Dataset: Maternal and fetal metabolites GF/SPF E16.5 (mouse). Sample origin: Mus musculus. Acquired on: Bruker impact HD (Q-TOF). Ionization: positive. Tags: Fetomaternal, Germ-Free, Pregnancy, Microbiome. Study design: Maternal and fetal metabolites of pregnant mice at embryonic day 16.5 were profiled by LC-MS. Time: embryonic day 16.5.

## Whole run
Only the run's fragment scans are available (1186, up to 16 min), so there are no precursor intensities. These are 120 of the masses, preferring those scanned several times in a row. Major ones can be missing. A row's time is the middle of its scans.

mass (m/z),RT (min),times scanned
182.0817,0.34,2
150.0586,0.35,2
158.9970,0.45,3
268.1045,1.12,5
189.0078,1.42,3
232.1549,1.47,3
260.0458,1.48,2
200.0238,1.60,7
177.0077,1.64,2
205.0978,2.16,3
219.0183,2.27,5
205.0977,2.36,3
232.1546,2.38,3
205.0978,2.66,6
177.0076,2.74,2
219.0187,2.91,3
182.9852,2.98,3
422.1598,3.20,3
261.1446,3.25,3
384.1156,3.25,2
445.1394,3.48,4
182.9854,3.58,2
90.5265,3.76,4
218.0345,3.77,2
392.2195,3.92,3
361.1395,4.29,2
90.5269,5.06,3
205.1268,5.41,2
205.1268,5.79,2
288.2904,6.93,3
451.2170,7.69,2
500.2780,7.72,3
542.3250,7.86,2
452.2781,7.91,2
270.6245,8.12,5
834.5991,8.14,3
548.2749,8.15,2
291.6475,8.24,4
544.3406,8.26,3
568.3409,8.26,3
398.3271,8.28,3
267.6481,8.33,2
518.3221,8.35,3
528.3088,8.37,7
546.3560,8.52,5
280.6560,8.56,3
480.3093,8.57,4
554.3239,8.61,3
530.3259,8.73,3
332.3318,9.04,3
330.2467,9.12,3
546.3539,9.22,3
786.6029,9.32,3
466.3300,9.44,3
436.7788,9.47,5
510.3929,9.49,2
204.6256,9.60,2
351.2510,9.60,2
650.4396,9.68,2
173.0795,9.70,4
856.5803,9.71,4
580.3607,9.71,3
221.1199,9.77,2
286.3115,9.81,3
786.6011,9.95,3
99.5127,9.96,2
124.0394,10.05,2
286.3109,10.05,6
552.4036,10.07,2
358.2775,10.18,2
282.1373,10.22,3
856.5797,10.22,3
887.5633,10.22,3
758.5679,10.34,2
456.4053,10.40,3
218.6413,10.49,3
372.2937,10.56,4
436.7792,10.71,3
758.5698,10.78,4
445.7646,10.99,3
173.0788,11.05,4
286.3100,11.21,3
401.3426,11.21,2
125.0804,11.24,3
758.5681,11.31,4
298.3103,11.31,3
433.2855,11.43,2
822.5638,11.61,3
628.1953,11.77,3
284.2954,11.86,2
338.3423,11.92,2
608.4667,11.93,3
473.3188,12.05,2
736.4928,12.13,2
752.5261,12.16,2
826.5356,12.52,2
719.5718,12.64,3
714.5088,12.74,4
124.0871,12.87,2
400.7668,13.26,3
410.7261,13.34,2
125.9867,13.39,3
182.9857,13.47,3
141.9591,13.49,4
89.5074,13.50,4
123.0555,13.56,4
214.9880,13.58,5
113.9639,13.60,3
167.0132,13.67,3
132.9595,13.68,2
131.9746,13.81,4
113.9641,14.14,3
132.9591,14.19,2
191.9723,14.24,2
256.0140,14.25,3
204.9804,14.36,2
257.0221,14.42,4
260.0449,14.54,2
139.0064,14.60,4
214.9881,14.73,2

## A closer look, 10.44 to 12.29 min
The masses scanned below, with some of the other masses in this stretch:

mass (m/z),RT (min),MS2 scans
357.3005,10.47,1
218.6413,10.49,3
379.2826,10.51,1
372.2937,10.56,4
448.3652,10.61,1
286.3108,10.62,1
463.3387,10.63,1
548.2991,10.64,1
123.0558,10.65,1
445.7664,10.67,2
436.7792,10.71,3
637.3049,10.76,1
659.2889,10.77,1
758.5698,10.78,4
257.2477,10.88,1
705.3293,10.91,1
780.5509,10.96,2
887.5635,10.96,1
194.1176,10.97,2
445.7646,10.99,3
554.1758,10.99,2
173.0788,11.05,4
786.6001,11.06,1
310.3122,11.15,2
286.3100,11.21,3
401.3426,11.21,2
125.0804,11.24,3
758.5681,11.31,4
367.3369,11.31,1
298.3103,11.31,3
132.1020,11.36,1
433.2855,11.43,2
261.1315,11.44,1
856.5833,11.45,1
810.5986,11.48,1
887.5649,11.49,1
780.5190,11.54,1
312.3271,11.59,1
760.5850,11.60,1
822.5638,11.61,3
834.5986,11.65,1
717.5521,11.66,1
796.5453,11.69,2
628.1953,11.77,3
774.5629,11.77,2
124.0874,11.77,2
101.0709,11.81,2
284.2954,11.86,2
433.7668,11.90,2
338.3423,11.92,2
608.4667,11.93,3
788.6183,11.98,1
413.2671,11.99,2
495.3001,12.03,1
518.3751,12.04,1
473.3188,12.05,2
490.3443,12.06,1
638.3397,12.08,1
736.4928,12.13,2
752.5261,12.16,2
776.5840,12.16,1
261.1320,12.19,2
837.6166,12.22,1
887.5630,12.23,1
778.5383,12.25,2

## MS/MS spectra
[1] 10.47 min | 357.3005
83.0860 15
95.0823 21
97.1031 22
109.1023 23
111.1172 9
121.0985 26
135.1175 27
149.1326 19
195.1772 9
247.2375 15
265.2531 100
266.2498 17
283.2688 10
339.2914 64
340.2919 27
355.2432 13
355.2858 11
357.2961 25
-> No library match. Candidate ion formulas, none certain: C21H41O4+, score 0.90. Top candidate: [M+H]+ of C21H40O4. Assuming C21H41O4+: peaks explained: 339.2914 C21H39O3+, 265.2531 C18H33O+, 149.1326 C11H17+, 135.1175 C10H15+, 111.1172 C8H15+, 109.1023 C8H13+, 83.0860 C6H11+. Neutral losses: H2O to 339.2914.

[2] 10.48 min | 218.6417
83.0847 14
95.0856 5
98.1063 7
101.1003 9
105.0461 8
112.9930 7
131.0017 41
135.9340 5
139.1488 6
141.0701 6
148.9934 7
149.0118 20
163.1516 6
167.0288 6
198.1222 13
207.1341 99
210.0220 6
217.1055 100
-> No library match. Formula: undetermined.

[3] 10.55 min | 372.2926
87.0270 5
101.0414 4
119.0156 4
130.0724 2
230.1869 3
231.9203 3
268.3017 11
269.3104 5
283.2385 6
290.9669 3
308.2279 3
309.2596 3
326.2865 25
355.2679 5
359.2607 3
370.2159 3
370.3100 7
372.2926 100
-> Tentative composition C21H42NO2S+. This scan alone may not settle the call.

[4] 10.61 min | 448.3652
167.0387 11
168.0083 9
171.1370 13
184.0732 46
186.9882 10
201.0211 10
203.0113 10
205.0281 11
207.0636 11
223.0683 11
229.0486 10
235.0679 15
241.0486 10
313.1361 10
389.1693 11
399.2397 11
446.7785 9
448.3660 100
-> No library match. Formula: undetermined.

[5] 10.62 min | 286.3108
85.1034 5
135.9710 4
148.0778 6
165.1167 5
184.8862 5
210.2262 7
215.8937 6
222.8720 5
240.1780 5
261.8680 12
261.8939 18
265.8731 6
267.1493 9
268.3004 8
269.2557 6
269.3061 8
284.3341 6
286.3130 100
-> Tentative composition C18H40NO+.

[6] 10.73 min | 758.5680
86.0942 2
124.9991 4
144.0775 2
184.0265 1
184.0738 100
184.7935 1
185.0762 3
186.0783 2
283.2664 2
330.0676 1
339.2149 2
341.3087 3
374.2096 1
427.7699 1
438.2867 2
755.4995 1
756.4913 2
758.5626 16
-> Fragments are those of a phosphatidylcholine. Mass fits PC 34:2, C42H80NO8P, as [M+H]+.
Peak formulas, by exact mass: 184.0738 C5H15NO4P+

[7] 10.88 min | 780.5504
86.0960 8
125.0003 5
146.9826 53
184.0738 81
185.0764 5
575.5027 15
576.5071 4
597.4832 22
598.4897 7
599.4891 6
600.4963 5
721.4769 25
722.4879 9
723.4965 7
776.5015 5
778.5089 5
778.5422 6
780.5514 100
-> Ion formula C42H80NNaO8P+; adduct and structure open.
Peak formulas, by exact mass: 780.5514 precursor; 723.4965 C39H73NaO8P+ (C3H7N lost); 722.4879 C39H72NaO8P+•; 600.4963 C36H67NNaO4+; 575.5027 C35H68NaO4+; 146.9826 C2H5NaO4P+; 86.0960 C5H12N+

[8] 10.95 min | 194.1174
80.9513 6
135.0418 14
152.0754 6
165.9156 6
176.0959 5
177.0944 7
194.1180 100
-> Tentative composition C11H16NO2+.

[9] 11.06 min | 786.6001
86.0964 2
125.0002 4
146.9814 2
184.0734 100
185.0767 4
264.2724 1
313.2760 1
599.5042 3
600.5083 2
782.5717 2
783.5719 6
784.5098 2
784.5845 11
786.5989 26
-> Ion formula C44H85NO8P+; adduct and structure open.
Peak formulas, by exact mass: 786.5989 precursor; 184.0734 C5H15NO4P+; 125.0002 C2H6O4P+

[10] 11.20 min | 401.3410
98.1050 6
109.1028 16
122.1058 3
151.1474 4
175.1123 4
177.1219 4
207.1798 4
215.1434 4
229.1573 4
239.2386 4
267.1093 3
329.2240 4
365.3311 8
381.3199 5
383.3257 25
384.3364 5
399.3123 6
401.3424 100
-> Tentative composition C27H45O2+.

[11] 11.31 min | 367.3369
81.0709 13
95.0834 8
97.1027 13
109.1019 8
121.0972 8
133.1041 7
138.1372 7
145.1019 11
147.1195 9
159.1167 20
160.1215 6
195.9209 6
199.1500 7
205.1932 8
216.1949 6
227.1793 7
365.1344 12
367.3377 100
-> Tentative composition C27H43+.

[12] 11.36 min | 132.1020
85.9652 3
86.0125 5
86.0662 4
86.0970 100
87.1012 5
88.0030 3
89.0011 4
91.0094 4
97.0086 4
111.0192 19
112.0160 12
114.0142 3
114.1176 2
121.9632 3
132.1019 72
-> C6H14NO2+; most likely C6H13NO2 as [M+H]+. No structure assigned. This scan alone may not settle the call.
Possible structures for C6H13NO2 [M+H]+ (probability): Leucine, CC(C)CC(N)C(=O)O 16%; Isoleucine, CCC(C)C(N)C(=O)O 3%; not listed 81%
Peak formulas, by exact mass: 132.1019 precursor; 86.0970 C5H12N+ (CH2O2 lost)

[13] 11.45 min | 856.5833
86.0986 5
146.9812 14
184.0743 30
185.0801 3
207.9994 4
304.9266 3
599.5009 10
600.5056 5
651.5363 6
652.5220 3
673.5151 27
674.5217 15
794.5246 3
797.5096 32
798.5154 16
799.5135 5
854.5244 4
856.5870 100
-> Ion formula C48H84NNaO8P+; adduct and structure open.
Peak formulas, by exact mass: 856.5870 precursor; 797.5096 C45H75NaO8P+ (C3H9N lost); 599.5009 C37H68NaO4+; 207.9994 C3H8NNaO6P+

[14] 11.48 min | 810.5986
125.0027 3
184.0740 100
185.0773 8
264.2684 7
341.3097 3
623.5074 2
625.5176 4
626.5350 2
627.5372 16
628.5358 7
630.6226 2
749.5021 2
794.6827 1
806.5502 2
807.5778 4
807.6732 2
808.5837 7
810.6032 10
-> PC 38:4, C46H84NO8P, [M+H]+; phosphatidylcholine by its class-specific fragments.
Peak formulas, by exact mass: 810.6032 precursor; 627.5372 C41H71O4+; 264.2684 C18H34N+; 184.0740 C5H15NO4P+

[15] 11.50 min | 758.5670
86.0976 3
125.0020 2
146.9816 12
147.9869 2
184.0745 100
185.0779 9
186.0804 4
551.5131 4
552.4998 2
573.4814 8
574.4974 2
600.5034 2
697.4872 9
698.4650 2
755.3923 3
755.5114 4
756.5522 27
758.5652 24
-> Probably PC 34:2, C42H80NO8P, as [M+H]+. This scan alone may not settle the call.
Peak formulas, by exact mass: 758.5652 precursor; 184.0745 C5H15NO4P+

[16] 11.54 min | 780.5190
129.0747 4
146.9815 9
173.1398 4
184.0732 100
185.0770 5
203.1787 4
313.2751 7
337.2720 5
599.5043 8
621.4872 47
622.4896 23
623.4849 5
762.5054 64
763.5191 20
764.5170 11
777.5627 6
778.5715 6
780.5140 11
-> Tentative composition C43H75NO9P+.
Peak formulas, by exact mass: 780.5140 precursor; 763.5191 C43H74NO8P+•; 621.4872 C34H70O7P+; 599.5043 C39H67O4+; 313.2751 C19H37O3+; 184.0732 C5H15NO4P+

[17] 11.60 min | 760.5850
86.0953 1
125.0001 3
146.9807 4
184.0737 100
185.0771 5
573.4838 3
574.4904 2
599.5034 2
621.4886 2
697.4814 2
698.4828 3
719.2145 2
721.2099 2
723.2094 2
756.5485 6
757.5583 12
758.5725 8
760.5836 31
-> C42H83NO8P+; most likely C42H82NO8P as [M+H]+. No structure assigned.
Peak formulas, by exact mass: 760.5836 precursor; 184.0737 C5H15NO4P+

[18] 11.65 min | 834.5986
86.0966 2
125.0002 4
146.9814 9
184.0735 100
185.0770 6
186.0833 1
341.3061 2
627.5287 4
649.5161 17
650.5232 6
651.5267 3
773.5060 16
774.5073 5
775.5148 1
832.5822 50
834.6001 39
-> [M+H]+ of PC 40:6, C48H84NO8P.
Peak formulas, by exact mass: 834.6001 precursor; 184.0735 C5H15NO4P+

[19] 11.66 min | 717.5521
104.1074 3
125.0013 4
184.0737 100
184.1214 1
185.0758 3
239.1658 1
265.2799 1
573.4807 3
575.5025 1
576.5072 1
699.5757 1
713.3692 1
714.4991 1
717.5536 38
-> Tentative composition C39H78N2O7P+.
Peak formulas, by exact mass: 717.5536 precursor; 184.0737 C5H15NO4P+

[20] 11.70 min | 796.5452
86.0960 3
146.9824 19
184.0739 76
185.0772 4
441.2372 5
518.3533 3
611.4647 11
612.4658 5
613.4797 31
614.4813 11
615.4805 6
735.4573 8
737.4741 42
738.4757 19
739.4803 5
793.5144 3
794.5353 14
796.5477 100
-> Tentative composition C42H80NNaO9P+.
Peak formulas, by exact mass: 796.5477 precursor; 737.4741 C39H71NaO9P+ (C3H9N lost); 146.9824 C2H5NaO4P+; 86.0960 C5H12N+

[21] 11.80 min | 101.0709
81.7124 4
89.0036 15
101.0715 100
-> Ion formula C4H9N2O+; adduct and structure open. This scan alone may not settle the call.

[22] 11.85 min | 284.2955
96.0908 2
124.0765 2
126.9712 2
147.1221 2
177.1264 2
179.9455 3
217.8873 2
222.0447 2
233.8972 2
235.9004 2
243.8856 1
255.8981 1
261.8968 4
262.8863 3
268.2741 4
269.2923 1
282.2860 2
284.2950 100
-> Tentative composition C18H38NO+. This scan alone may not settle the call.

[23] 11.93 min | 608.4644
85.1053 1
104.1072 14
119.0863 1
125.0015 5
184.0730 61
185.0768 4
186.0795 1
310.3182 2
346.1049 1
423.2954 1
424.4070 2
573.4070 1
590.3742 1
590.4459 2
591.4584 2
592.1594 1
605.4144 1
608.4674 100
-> Level 3: LPC 24:0 | C32H66NO7P | [M+H]+.
Peak formulas, by exact mass: 608.4674 precursor; 184.0730 C5H15NO4P+; 104.1072 C5H14NO+

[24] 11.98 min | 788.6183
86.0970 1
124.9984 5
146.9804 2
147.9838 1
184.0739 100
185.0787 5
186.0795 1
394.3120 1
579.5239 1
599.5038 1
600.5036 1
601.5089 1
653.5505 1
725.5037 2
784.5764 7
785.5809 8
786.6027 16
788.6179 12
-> [M+H]+ of PC 36:1, C44H86NO8P (rule-based lipid annotation).
Peak formulas, by exact mass: 788.6179 precursor; 184.0739 C5H15NO4P+

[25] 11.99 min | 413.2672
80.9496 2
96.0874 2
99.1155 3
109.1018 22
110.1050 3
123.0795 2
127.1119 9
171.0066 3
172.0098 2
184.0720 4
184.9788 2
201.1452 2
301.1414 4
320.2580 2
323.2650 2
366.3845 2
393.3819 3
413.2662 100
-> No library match. Formula: undetermined.

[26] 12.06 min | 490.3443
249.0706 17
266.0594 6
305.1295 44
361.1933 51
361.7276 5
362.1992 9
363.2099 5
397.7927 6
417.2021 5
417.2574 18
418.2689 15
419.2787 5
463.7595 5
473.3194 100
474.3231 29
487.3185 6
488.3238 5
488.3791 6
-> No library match. Candidate ion formulas, none certain: C31H44N3O2+, score 0.44. Neutral losses: NH3 to 473.3194.

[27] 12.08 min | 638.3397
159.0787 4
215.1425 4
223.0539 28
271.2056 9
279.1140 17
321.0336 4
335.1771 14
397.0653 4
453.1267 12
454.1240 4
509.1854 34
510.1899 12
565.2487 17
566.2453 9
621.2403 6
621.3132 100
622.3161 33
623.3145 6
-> Tentative composition C33H54NO7P2+.
Peak formulas, by exact mass: 621.3132 C33H51O7P2+ (NH3 lost); 566.2453 C28H42NO7P2+ (C5H12 lost); 565.2487 C29H43O7P2+ (C4H11N lost); 509.1854 C25H35O7P2+; 335.1771 C19H28O3P+; 279.1140 C8H25O6P2+; 271.2056 C19H27O+

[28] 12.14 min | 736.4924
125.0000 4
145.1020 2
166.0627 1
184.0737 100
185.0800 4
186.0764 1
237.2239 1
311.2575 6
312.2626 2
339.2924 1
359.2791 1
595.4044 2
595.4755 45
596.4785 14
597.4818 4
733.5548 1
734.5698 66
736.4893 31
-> Ion formula C41H71NO8P+; adduct and structure open.
Peak formulas, by exact mass: 736.4893 precursor; 595.4755 C39H63O4+; 184.0737 C5H15NO4P+

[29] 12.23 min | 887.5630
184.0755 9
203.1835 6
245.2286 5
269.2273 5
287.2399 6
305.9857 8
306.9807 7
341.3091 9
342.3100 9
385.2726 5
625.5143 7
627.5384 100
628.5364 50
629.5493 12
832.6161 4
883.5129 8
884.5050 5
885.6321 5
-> Probably PI 38:4, C47H83O13P, as [M+H]+.
Peak formulas, by exact mass: 627.5384 C41H71O4+; 385.2726 C18H42O6P+; 269.2273 C20H29+

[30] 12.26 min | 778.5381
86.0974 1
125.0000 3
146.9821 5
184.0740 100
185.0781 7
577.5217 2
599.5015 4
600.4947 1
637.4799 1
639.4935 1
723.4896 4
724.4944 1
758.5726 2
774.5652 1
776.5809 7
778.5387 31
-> C44H77NO8P+; most likely C44H76NO8P as [M+H]+. No structure assigned. Class: Glycerophospholipids.
Peak formulas, by exact mass: 778.5387 precursor; 184.0740 C5H15NO4P+

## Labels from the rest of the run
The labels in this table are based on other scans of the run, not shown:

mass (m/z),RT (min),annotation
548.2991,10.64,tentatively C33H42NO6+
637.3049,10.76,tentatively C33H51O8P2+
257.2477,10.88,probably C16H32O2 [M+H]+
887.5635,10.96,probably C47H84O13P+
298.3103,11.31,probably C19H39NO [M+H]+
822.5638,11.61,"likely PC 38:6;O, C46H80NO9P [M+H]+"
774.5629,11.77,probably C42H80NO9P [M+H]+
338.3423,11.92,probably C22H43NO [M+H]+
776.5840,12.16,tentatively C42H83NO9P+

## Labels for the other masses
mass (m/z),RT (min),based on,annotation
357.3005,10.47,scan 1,no label
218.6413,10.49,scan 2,no label
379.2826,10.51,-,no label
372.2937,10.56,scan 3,tentatively C21H42NO2S+
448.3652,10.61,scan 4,no label
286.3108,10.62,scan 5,tentatively C18H40NO+
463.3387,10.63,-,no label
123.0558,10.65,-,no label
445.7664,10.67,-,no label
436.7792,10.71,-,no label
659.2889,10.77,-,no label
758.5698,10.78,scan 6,"PC 34:2, C42H80NO8P [M+H]+"
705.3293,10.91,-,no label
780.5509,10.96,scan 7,C42H80NNaO8P+
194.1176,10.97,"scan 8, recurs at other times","tentatively C11H16NO2+ (perhaps background, or a peak's tail)"
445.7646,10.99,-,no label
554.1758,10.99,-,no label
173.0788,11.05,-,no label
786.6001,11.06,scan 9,C44H85NO8P+
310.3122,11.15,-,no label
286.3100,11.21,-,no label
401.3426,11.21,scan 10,tentatively C27H45O2+
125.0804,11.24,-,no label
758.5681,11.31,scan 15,"likely PC 34:2, C42H80NO8P [M+H]+"
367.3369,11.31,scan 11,tentatively C27H43+
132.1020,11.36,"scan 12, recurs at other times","probably C6H13NO2 [M+H]+ (perhaps background, or a peak's tail)"
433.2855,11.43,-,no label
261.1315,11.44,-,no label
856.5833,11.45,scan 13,C48H84NNaO8P+
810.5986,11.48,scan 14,"PC 38:4, C46H84NO8P [M+H]+"
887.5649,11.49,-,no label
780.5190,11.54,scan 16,tentatively C43H75NO9P+
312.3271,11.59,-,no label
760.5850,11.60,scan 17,probably C42H82NO8P [M+H]+
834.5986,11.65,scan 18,"PC 40:6, C48H84NO8P [M+H]+"
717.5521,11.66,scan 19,tentatively C39H78N2O7P+
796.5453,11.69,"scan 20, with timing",probably [M+Na]+ of the molecule that gives 774.5629 (C42H80NO9P)
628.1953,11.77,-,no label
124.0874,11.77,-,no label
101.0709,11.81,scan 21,probably C4H9N2O+
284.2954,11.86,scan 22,tentatively C18H38NO+
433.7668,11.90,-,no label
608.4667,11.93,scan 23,"LPC 24:0, C32H66NO7P [M+H]+"
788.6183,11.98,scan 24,"PC 36:1, C44H86NO8P [M+H]+"
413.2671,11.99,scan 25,no label
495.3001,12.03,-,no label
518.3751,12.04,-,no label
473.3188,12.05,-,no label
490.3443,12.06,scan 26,no label
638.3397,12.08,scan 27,tentatively C33H54NO7P2+
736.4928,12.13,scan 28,C41H71NO8P+
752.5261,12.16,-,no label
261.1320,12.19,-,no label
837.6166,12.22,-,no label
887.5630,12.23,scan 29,"likely PI 38:4, C47H83O13P [M+H]+"
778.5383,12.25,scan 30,probably C44H76NO8P [M+H]+

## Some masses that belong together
- At 11.77 min, 2 masses probably come from one molecule, C42H80NO9P: 774.5629 [M+H]+ and 796.5453 [M+Na]+.